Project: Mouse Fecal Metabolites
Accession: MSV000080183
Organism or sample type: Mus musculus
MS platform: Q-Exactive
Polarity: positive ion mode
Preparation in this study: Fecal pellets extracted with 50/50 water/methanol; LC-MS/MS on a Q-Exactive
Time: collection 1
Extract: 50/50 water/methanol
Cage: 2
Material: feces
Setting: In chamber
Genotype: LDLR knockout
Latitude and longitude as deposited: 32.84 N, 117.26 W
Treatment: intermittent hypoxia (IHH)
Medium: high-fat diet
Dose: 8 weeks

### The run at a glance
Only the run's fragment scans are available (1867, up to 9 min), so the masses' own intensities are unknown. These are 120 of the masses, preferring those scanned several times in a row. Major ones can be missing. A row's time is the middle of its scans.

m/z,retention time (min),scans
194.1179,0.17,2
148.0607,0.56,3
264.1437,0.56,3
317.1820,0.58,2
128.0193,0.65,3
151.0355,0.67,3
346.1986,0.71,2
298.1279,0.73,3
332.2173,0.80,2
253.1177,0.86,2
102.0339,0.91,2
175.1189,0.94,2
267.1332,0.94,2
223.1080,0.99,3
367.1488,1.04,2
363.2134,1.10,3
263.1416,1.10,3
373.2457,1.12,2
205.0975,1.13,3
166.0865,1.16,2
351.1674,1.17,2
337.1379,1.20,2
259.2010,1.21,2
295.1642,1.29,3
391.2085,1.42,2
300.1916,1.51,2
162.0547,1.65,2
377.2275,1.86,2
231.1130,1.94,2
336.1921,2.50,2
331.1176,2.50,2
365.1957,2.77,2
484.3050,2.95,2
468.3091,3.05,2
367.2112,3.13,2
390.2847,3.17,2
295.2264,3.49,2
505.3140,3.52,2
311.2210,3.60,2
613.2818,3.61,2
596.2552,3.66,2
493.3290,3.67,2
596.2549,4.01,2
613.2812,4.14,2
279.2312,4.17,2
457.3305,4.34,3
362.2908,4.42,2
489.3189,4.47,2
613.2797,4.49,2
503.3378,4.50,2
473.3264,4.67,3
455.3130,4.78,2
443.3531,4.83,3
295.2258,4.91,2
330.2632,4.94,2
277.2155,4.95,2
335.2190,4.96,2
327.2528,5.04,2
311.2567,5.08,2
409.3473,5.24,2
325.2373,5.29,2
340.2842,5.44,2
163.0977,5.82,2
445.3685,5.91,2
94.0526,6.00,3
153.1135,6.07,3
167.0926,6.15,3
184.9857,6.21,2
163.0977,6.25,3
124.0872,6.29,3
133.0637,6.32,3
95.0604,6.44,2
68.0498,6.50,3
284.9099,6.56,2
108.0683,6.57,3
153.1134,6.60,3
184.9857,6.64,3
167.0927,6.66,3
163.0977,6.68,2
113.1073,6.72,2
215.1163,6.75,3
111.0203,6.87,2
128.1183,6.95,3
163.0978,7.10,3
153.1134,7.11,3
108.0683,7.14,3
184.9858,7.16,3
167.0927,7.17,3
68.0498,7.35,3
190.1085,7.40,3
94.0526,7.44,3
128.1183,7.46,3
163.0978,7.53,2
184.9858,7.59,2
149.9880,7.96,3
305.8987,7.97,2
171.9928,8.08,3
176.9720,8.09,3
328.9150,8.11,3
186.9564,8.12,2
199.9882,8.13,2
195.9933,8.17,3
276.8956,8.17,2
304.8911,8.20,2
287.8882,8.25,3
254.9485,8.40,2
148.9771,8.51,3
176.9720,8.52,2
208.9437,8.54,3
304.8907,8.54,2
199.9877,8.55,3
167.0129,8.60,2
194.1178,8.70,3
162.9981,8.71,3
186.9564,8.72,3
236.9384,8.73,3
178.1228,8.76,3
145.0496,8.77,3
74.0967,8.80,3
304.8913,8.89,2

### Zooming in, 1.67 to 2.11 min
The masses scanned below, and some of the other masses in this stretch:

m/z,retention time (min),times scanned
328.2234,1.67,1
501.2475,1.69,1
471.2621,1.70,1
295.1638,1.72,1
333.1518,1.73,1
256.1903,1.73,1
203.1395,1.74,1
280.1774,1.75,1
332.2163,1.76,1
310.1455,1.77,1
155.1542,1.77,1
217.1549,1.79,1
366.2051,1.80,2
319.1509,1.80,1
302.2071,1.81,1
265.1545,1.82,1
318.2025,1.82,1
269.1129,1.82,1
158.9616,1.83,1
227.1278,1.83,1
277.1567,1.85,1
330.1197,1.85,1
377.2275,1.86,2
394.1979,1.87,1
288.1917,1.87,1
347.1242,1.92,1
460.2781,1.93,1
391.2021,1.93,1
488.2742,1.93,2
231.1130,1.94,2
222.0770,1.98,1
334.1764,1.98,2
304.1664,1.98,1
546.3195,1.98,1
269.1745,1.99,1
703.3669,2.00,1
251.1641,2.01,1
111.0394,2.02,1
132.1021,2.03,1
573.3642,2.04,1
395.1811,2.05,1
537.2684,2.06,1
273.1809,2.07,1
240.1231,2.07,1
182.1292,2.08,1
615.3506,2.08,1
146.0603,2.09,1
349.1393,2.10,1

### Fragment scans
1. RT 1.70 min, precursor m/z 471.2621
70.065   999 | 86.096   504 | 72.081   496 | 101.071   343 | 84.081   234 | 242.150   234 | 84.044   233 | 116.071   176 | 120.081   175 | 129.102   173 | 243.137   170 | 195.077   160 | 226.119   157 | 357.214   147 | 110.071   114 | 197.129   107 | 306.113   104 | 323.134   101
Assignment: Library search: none. No formula scored well. Small ions: 120.081 C8H10N+, 116.071 C5H10NO2+, 101.071 C4H9N2O+, 86.096 C5H12N+, 84.081 C5H10N+, 84.044 C4H6NO+, 72.081 C4H10N+, 70.065 C4H8N+. Often a marker: 120.081 (phenylalanine immonium), 86.096 (leucine or isoleucine immonium), 84.081 (lysine or pipecolate immonium); isomers are possible.

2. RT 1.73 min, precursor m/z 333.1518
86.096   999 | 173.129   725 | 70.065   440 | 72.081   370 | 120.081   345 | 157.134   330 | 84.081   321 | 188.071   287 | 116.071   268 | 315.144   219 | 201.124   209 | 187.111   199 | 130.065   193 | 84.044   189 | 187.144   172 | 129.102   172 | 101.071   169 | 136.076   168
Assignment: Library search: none. No formula scored well. Small ions: 130.065 C9H8N+, 120.081 C8H10N+, 116.071 C5H10NO2+, 101.071 C4H9N2O+, 86.096 C5H12N+, 84.081 C5H10N+, 84.044 C4H6NO+, 72.081 C4H10N+, 70.065 C4H8N+. Often a marker: 130.065 (indole methylene), 120.081 (phenylalanine immonium), 86.096 (leucine or isoleucine immonium); isomers are possible.

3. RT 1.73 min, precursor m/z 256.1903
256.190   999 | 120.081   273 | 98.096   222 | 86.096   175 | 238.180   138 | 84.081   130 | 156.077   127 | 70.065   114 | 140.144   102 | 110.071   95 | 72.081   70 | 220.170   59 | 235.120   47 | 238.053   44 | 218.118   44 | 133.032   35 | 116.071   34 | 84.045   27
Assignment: C14H26NO3+; most likely C14H25NO3 as [M+H]+. No structure assigned. (p = 0.72).
Annotated peaks: m/z 256.190 C14H26NO3+ precursor; m/z 238.180 C14H24NO2+; m/z 220.170 C14H22NO+; m/z 140.144 C9H18N+; m/z 120.081 C8H10N+; m/z 116.071 C5H10NO2+; m/z 98.096 C6H12N+; m/z 86.096 C5H12N+; m/z 84.081 C5H10N+; m/z 84.045 C4H6NO+; m/z 72.081 C4H10N+; m/z 70.065 C4H8N+

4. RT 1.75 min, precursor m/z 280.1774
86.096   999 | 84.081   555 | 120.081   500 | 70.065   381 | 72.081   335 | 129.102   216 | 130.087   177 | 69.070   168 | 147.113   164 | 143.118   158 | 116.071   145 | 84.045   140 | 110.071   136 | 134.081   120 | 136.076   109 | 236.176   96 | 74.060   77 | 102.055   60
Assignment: Tentative composition C12H26NO6+. Another ion of the same compound would help confirm this. (p = 0.80).
Annotated peaks: m/z 136.076 C8H10NO+; m/z 134.081 C5H12NO3+; m/z 130.087 C6H12NO2+; m/z 120.081 C8H10N+; m/z 116.071 C5H10NO2+; m/z 102.055 C4H8NO2+; m/z 86.096 C5H12N+; m/z 84.081 C5H10N+; m/z 84.045 C4H6NO+; m/z 74.060 C3H8NO+; m/z 72.081 C4H10N+; m/z 70.065 C4H8N+; m/z 69.070 C5H9+

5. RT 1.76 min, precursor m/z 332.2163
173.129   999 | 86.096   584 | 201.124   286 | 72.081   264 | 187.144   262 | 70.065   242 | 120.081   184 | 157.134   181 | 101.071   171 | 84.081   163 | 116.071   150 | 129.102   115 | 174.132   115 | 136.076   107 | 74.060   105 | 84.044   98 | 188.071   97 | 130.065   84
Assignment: C15H30N3O5+; most likely C15H29N3O5 as [M+H]+. No structure assigned. (p = 0.93).
Annotated peaks: m/z 201.124 C9H17N2O3+; m/z 187.144 C9H19N2O2+; m/z 173.129 C8H17N2O2+; m/z 157.134 C8H17N2O+; m/z 136.076 C8H10NO+; m/z 130.065 C9H8N+; m/z 129.102 C6H13N2O+; m/z 120.081 C8H10N+; m/z 116.071 C5H10NO2+; m/z 101.071 C4H9N2O+; m/z 86.096 C5H12N+; m/z 84.081 C5H10N+; m/z 84.044 C4H6NO+; m/z 74.060 C3H8NO+; m/z 72.081 C4H10N+; m/z 70.065 C4H8N+
Ranked candidates for C15H29N3O5 [M+H]+: Thr-Val-Leu, CC(C)CC(NC(=O)C(NC(=O)C(N)C(C)O)C(C)C)C(=O)O (20%); Thr-Val-Ile, CCC(C)C(NC(=O)C(NC(=O)C(N)C(C)O)C(C)C)C(=O)O (14%); other (66%)

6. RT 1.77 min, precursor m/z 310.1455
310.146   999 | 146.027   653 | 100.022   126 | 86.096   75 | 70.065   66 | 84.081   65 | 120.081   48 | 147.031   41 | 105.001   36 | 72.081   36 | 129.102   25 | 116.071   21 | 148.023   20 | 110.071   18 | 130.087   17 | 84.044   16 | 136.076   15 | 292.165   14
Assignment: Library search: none. Candidate ion formulas, none certain: C16H24NO3S+, score 0.53. Top candidate: [M+H]+ of C16H23NO3S. Under C16H24NO3S+: fragment formulas: 146.027 C5H8NO2S+, 120.081 C8H10N+, 105.001 C3H5O2S+, 100.022 C4H6NS+, 86.096 C5H12N+, 84.081 C5H10N+, 72.081 C4H10N+, 70.065 C4H8N+.

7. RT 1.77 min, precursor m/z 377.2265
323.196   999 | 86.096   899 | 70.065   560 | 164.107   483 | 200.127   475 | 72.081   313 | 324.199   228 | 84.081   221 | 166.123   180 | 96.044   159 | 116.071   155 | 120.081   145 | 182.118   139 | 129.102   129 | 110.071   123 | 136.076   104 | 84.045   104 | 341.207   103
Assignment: C17H33N2O7+; most likely C17H32N2O7 as [M+H]+. No structure assigned. (p = 0.71).
Annotated peaks: m/z 341.207 C17H29N2O5+; m/z 323.196 C17H27N2O4+; m/z 200.127 C10H18NO3+; m/z 182.118 C10H16NO2+; m/z 166.123 C10H16NO+; m/z 164.107 C10H14NO+; m/z 136.076 C8H10NO+; m/z 129.102 C6H13N2O+; m/z 120.081 C8H10N+; m/z 116.071 C5H10NO2+; m/z 96.044 C5H6NO+; m/z 86.096 C5H12N+; m/z 84.081 C5H10N+; m/z 84.045 C4H6NO+; m/z 72.081 C4H10N+; m/z 70.065 C4H8N+

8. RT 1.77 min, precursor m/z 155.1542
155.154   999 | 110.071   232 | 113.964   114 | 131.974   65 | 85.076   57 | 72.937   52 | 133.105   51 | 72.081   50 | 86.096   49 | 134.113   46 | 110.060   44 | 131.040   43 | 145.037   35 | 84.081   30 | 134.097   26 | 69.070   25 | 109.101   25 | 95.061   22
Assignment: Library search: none. No formula scored well. Small ions: 109.101 C8H13+, 86.096 C5H12N+, 85.076 C4H9N2+, 84.081 C5H10N+, 72.081 C4H10N+, 69.070 C5H9+. Often a marker: 86.096 (leucine or isoleucine immonium); isomers are possible.

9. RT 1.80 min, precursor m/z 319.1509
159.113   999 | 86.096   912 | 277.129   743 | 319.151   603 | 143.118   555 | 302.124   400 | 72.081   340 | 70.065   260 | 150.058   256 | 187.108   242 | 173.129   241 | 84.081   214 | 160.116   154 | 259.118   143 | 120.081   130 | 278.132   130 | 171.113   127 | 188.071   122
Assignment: Tentative composition C13H23N2O7+. The call may need more than this one scan. (p = 0.55).
Annotated peaks: m/z 319.151 C13H23N2O7+ precursor; m/z 302.124 C13H20NO7+; m/z 277.129 C12H21O7+; m/z 259.118 C12H19O6+; m/z 188.071 C11H10NO2+; m/z 187.108 C8H15N2O3+; m/z 173.129 C8H17N2O2+; m/z 171.113 C8H15N2O2+; m/z 159.113 C7H15N2O2+; m/z 143.118 C7H15N2O+; m/z 120.081 C8H10N+; m/z 86.096 C5H12N+; m/z 84.081 C5H10N+; m/z 72.081 C4H10N+; m/z 70.065 C4H8N+

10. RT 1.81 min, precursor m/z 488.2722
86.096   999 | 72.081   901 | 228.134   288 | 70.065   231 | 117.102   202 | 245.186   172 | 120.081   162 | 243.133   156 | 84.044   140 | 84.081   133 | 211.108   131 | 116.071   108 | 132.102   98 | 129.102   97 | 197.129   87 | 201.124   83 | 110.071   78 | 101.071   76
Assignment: C21H38N5O8+; most likely C21H37N5O8 as [M+H]+. No structure assigned. (p = 0.89).
Annotated peaks: m/z 245.186 C12H25N2O3+; m/z 243.133 C11H19N2O4+; m/z 228.134 C10H18N3O3+; m/z 211.108 C10H15N2O3+; m/z 201.124 C9H17N2O3+; m/z 197.129 C10H17N2O2+; m/z 132.102 C6H14NO2+; m/z 129.102 C6H13N2O+; m/z 120.081 C8H10N+; m/z 117.102 C5H13N2O+; m/z 116.071 C5H10NO2+; m/z 110.071 C5H8N3+; m/z 101.071 C4H9N2O+; m/z 86.096 C5H12N+; m/z 84.081 C5H10N+; m/z 84.044 C4H6NO+; m/z 72.081 C4H10N+; m/z 70.065 C4H8N+
Ranked candidates for C21H37N5O8 [M+H]+: CC(C)CC(NC(=O)C(CCC(=O)O)NC(=O)C(CCC(N)=O)NC(=O)C(N)C(C)C)C(=O)O (in silico) (9%); CCC(C)C(NC(=O)C(CCC(=O)O)NC(=O)C(CCC(N)=O)NC(=O)C(N)C(C)C)C(=O)O (in silico) (4%); other (87%)

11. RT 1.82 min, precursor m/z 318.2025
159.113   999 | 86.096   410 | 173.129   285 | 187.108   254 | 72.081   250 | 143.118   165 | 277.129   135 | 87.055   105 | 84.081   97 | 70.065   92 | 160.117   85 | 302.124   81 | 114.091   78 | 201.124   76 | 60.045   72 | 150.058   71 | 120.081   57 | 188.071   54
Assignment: C14H28N3O5+; most likely C14H27N3O5 as [M+H]+. No structure assigned. (p = 0.96).
Annotated peaks: m/z 201.124 C9H17N2O3+; m/z 187.108 C8H15N2O3+; m/z 173.129 C8H17N2O2+; m/z 159.113 C7H15N2O2+; m/z 143.118 C7H15N2O+; m/z 120.081 C8H10N+; m/z 114.091 C6H12NO+; m/z 87.055 C3H7N2O+; m/z 86.096 C5H12N+; m/z 84.081 C5H10N+; m/z 72.081 C4H10N+; m/z 70.065 C4H8N+; m/z 60.045 C2H6NO+
Ranked candidates for C14H27N3O5 [M+H]+: Ser-Val-Ile, CCC(C)C(NC(=O)C(NC(=O)C(N)CO)C(C)C)C(=O)O (20%); Ser-Val-Leu, CC(C)CC(NC(=O)C(NC(=O)C(N)CO)C(C)C)C(=O)O (15%); Ser-Leu-Val, CC(C)CC(NC(=O)C(N)CO)C(=O)NC(C(=O)O)C(C)C (7%); other (58%)

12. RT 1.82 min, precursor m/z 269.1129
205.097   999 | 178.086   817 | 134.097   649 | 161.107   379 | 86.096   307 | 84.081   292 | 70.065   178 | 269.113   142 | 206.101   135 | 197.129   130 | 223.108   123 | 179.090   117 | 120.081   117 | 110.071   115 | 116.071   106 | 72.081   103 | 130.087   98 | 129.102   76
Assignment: C12H17N2O5+; most likely C12H16N2O5 as [M+H]+. No structure assigned. (p = 0.96). Class: Carboxylic acids and derivatives.
Annotated peaks: m/z 269.113 C12H17N2O5+ precursor; m/z 223.108 C11H15N2O3+; m/z 205.097 C11H13N2O2+; m/z 197.129 C10H17N2O2+; m/z 178.086 C10H12NO2+; m/z 161.107 C10H13N2+; m/z 134.097 C9H12N+; m/z 130.087 C6H12NO2+; m/z 129.102 C6H13N2O+; m/z 120.081 C8H10N+; m/z 116.071 C5H10NO2+; m/z 86.096 C5H12N+; m/z 84.081 C5H10N+; m/z 72.081 C4H10N+; m/z 70.065 C4H8N+
Ranked candidates for C12H16N2O5 [M+H]+: NC(CCCCn1c(C=O)ccc1C(=O)O)C(=O)O (in silico) (18%); other (82%)

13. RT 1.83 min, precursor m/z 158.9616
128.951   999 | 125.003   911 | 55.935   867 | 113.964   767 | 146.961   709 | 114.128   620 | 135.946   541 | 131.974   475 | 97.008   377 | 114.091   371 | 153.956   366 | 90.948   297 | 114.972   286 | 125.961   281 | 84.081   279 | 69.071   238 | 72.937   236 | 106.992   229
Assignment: Likely salt cluster ion. (p = 0.80)

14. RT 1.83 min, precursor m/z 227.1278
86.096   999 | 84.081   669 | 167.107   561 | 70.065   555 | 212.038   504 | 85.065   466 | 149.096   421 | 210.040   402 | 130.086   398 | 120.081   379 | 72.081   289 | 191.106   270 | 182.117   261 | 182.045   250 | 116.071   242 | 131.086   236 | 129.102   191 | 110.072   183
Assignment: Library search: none. No formula scored well. Neutral losses: 2 H2O to 191.106, C2H4O2 to 167.107. Small ions: 120.081 C8H10N+, 86.096 C5H12N+, 84.081 C5H10N+, 72.081 C4H10N+, 70.065 C4H8N+. Often a marker: 120.081 (phenylalanine immonium), 86.096 (leucine or isoleucine immonium), 84.081 (lysine or pipecolate immonium); isomers are possible.

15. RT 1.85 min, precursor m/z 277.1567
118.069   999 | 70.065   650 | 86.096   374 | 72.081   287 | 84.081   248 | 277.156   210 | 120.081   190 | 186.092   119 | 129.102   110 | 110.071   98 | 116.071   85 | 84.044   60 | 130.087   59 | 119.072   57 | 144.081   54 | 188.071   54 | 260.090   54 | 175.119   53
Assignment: C12H25N2O3S+; most likely C12H24N2O3S as [M+H]+. No structure assigned. (p = 0.92).
Annotated peaks: m/z 277.156 C12H25N2O3S+ precursor; m/z 144.081 C10H10N+; m/z 130.087 C6H12NO2+; m/z 129.102 C6H13N2O+; m/z 120.081 C8H10N+; m/z 118.069 C5H12NS+; m/z 116.071 C5H10NO2+; m/z 86.096 C5H12N+; m/z 84.081 C5H10N+; m/z 84.044 C4H6NO+; m/z 72.081 C4H10N+; m/z 70.065 C4H8N+

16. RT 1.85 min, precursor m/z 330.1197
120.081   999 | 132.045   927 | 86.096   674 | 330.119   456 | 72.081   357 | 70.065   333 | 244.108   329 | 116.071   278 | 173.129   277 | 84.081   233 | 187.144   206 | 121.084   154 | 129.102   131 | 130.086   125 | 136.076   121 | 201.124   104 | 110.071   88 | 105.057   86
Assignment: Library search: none. No formula scored well. Small ions: 120.081 C8H10N+, 116.071 C5H10NO2+, 86.096 C5H12N+, 84.081 C5H10N+, 72.081 C4H10N+, 70.065 C4H8N+. Often a marker: 120.081 (phenylalanine immonium), 86.096 (leucine or isoleucine immonium), 84.081 (lysine or pipecolate immonium); isomers are possible.

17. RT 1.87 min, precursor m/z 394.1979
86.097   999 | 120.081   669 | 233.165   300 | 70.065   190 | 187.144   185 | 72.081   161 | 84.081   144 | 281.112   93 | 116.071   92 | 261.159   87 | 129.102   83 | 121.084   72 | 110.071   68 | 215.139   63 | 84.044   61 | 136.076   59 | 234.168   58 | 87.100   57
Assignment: C19H28N3O6+; most likely C19H27N3O6 as [M+H]+. No structure assigned. (p = 0.88).
Annotated peaks: m/z 281.112 C13H17N2O5+; m/z 261.159 C15H21N2O2+; m/z 233.165 C14H21N2O+; m/z 215.139 C10H19N2O3+; m/z 187.144 C9H19N2O2+; m/z 136.076 C8H10NO+; m/z 129.102 C6H13N2O+; m/z 120.081 C8H10N+; m/z 116.071 C5H10NO2+; m/z 110.071 C5H8N3+; m/z 86.097 C5H12N+; m/z 84.081 C5H10N+; m/z 84.044 C4H6NO+; m/z 72.081 C4H10N+; m/z 70.065 C4H8N+
Ranked candidates for C19H27N3O6 [M+H]+: Ile-Phe-Asp, CCC(C)C(N)C(=O)NC(Cc1ccccc1)C(=O)NC(CC(=O)O)C(=O)O (24%); Leu-Phe-Asp, CC(C)CC(N)C(=O)NC(Cc1ccccc1)C(=O)NC(CC(=O)O)C(=O)O (5%); other (71%)

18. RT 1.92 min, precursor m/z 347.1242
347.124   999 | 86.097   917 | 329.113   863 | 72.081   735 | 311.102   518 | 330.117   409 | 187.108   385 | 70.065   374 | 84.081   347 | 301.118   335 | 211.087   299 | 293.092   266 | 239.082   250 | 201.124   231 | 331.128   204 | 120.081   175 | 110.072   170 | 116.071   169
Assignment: Ion C17H19N2O6+; neutral C17H18N2O6, RDBE 10; structure open.
Annotated peaks: m/z 347.124 C17H19N2O6+ precursor; m/z 329.113 C17H17N2O5+; m/z 311.102 C17H15N2O4+; m/z 301.118 C16H17N2O4+; m/z 293.092 C17H13N2O3+; m/z 239.082 C14H11N2O2+; m/z 211.087 C13H11N2O+; m/z 120.081 C8H10N+; m/z 116.071 C5H10NO2+; m/z 86.097 C5H12N+; m/z 84.081 C5H10N+; m/z 72.081 C4H10N+; m/z 70.065 C4H8N+

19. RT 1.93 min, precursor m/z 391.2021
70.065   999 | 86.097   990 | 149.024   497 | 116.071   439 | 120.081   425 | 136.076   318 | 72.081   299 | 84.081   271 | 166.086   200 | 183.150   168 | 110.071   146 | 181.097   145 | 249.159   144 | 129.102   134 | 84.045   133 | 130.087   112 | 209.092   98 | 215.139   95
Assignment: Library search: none. Candidate ion formulas, none certain: C24H27N2O3+, score 0.29. Small ions: 120.081 C8H10N+, 116.071 C5H10NO2+, 86.097 C5H12N+, 84.081 C5H10N+, 84.045 C4H6NO+, 72.081 C4H10N+, 70.065 C4H8N+. Often a marker: 120.081 (phenylalanine immonium), 86.097 (leucine or isoleucine immonium), 84.081 (lysine or pipecolate immonium); isomers are possible.

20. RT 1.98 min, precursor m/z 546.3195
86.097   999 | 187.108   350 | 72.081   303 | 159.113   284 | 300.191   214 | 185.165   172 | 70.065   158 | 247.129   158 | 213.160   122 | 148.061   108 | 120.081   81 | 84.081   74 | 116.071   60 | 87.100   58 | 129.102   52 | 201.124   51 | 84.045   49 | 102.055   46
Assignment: C24H44N5O9+; most likely C24H43N5O9 as [M+H]+. No structure assigned. (p = 0.92).
Annotated peaks: m/z 300.191 C14H26N3O4+; m/z 247.129 C10H19N2O5+; m/z 213.160 C11H21N2O2+; m/z 201.124 C9H17N2O3+; m/z 187.108 C8H15N2O3+; m/z 185.165 C10H21N2O+; m/z 159.113 C7H15N2O2+; m/z 129.102 C6H13N2O+; m/z 120.081 C8H10N+; m/z 116.071 C5H10NO2+; m/z 102.055 C4H8NO2+; m/z 86.097 C5H12N+; m/z 84.081 C5H10N+; m/z 84.045 C4H6NO+; m/z 72.081 C4H10N+; m/z 70.065 C4H8N+

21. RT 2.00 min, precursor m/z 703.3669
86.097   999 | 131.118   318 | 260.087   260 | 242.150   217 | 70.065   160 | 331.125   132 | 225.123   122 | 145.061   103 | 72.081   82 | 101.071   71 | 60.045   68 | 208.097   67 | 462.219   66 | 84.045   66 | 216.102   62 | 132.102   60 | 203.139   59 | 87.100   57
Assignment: C29H51N8O12+; most likely C29H50N8O12 as [M+H]+. No structure assigned. (p = 0.92).
Annotated peaks: m/z 242.150 C11H20N3O3+; m/z 225.123 C11H17N2O3+; m/z 216.102 C13H14NO2+; m/z 208.097 C11H14NO3+; m/z 203.139 C9H19N2O3+; m/z 145.061 C5H9N2O3+; m/z 132.102 C6H14NO2+; m/z 131.118 C6H15N2O+; m/z 101.071 C4H9N2O+; m/z 86.097 C5H12N+; m/z 84.045 C4H6NO+; m/z 72.081 C4H10N+; m/z 70.065 C4H8N+; m/z 60.045 C2H6NO+

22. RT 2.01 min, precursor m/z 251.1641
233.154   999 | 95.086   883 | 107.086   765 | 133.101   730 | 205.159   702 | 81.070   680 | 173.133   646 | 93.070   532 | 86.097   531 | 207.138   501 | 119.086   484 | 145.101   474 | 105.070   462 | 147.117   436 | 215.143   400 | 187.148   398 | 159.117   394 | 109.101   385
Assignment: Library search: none. No formula scored well. Neutral losses: H2O to 233.154, 2 H2O to 215.143, CH2O2 to 205.159, CH2O2 + H2O to 187.148. Small ions: 159.117 C12H15+, 147.117 C11H15+, 145.101 C11H13+, 133.101 C10H13+, 119.086 C9H11+, 109.101 C8H13+, 107.086 C8H11+, 105.070 C8H9+, 95.086 C7H11+, 93.070 C7H9+, 86.097 C5H12N+, 81.070 C6H9+. Often a marker: 86.097 (leucine or isoleucine immonium); isomers are possible.

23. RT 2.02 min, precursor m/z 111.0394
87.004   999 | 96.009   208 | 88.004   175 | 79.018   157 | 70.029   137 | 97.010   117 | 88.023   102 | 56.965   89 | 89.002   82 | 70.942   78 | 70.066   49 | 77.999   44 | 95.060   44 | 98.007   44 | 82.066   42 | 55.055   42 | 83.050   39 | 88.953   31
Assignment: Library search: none. No formula scored well.

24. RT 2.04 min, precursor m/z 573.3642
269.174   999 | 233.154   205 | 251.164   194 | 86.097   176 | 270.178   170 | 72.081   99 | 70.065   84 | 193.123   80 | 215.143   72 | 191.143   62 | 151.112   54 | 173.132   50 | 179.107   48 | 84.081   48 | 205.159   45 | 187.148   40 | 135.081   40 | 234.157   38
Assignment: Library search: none. No formula scored well. Small ions: 86.097 C5H12N+, 72.081 C4H10N+, 70.065 C4H8N+. Often a marker: 86.097 (leucine or isoleucine immonium); isomers are possible.

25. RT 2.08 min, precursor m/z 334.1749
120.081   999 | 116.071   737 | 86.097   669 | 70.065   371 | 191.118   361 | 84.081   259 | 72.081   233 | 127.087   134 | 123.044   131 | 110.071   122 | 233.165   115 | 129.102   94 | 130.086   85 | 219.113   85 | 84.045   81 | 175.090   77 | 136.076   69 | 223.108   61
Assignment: Tentatively Ala-Phe-Pro, CC(N)C(=O)NC(Cc1ccccc1)C(=O)N1CCCC1C(=O)O or a related isomer (C17H23N3O4, [M+H]+). (p = 0.61).
Annotated peaks: m/z 233.165 C14H21N2O+; m/z 223.108 C11H15N2O3+; m/z 219.113 C12H15N2O2+; m/z 191.118 C11H15N2O+; m/z 136.076 C8H10NO+; m/z 130.086 C6H12NO2+; m/z 129.102 C6H13N2O+; m/z 127.087 C6H11N2O+; m/z 123.044 C7H7O2+; m/z 120.081 C8H10N+; m/z 116.071 C5H10NO2+; m/z 110.071 C5H8N3+; m/z 86.097 C5H12N+; m/z 84.081 C5H10N+; m/z 84.045 C4H6NO+; m/z 72.081 C4H10N+; m/z 70.065 C4H8N+

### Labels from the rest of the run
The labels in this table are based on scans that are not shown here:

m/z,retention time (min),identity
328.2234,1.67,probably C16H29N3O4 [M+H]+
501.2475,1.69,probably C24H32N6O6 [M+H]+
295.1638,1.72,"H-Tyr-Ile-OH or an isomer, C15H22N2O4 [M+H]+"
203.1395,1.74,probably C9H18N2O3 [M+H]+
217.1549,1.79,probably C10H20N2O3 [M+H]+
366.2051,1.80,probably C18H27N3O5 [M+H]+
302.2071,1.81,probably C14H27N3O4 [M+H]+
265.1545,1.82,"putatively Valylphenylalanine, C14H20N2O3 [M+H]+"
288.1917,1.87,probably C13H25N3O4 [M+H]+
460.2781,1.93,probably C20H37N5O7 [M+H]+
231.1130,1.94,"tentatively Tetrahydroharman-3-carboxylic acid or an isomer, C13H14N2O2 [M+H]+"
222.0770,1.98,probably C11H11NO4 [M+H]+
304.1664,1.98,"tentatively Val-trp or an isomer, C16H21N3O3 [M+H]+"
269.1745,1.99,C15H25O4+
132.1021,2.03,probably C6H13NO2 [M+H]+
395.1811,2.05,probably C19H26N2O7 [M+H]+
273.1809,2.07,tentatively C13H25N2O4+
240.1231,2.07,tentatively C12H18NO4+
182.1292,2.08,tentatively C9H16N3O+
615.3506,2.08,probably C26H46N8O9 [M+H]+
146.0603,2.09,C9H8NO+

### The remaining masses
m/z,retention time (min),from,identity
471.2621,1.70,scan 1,unassigned
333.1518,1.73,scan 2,unassigned
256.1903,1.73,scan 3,probably C14H25NO3 [M+H]+
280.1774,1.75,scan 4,tentatively C12H26NO6+
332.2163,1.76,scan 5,probably C15H29N3O5 [M+H]+
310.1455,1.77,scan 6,unassigned
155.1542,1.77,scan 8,unassigned
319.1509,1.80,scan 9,tentatively C13H23N2O7+
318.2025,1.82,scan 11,probably C14H27N3O5 [M+H]+
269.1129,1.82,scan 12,probably C12H16N2O5 [M+H]+
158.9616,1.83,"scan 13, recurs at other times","probably a salt cluster ion (perhaps background, or a peak's tail)"
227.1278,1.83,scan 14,unassigned
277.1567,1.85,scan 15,probably C12H24N2O3S [M+H]+
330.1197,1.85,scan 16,unassigned
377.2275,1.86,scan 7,probably C17H32N2O7 [M+H]+
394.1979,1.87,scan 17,probably C19H27N3O6 [M+H]+
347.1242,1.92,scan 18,C17H19N2O6+
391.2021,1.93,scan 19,unassigned
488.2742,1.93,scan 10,probably C21H37N5O8 [M+H]+
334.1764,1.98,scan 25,"tentatively Ala-Phe-Pro or an isomer, C17H23N3O4 [M+H]+"
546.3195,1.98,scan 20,probably C24H43N5O9 [M+H]+
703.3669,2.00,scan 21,probably C29H50N8O12 [M+H]+
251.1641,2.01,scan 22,unassigned
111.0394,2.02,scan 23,unassigned
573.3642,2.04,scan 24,unassigned
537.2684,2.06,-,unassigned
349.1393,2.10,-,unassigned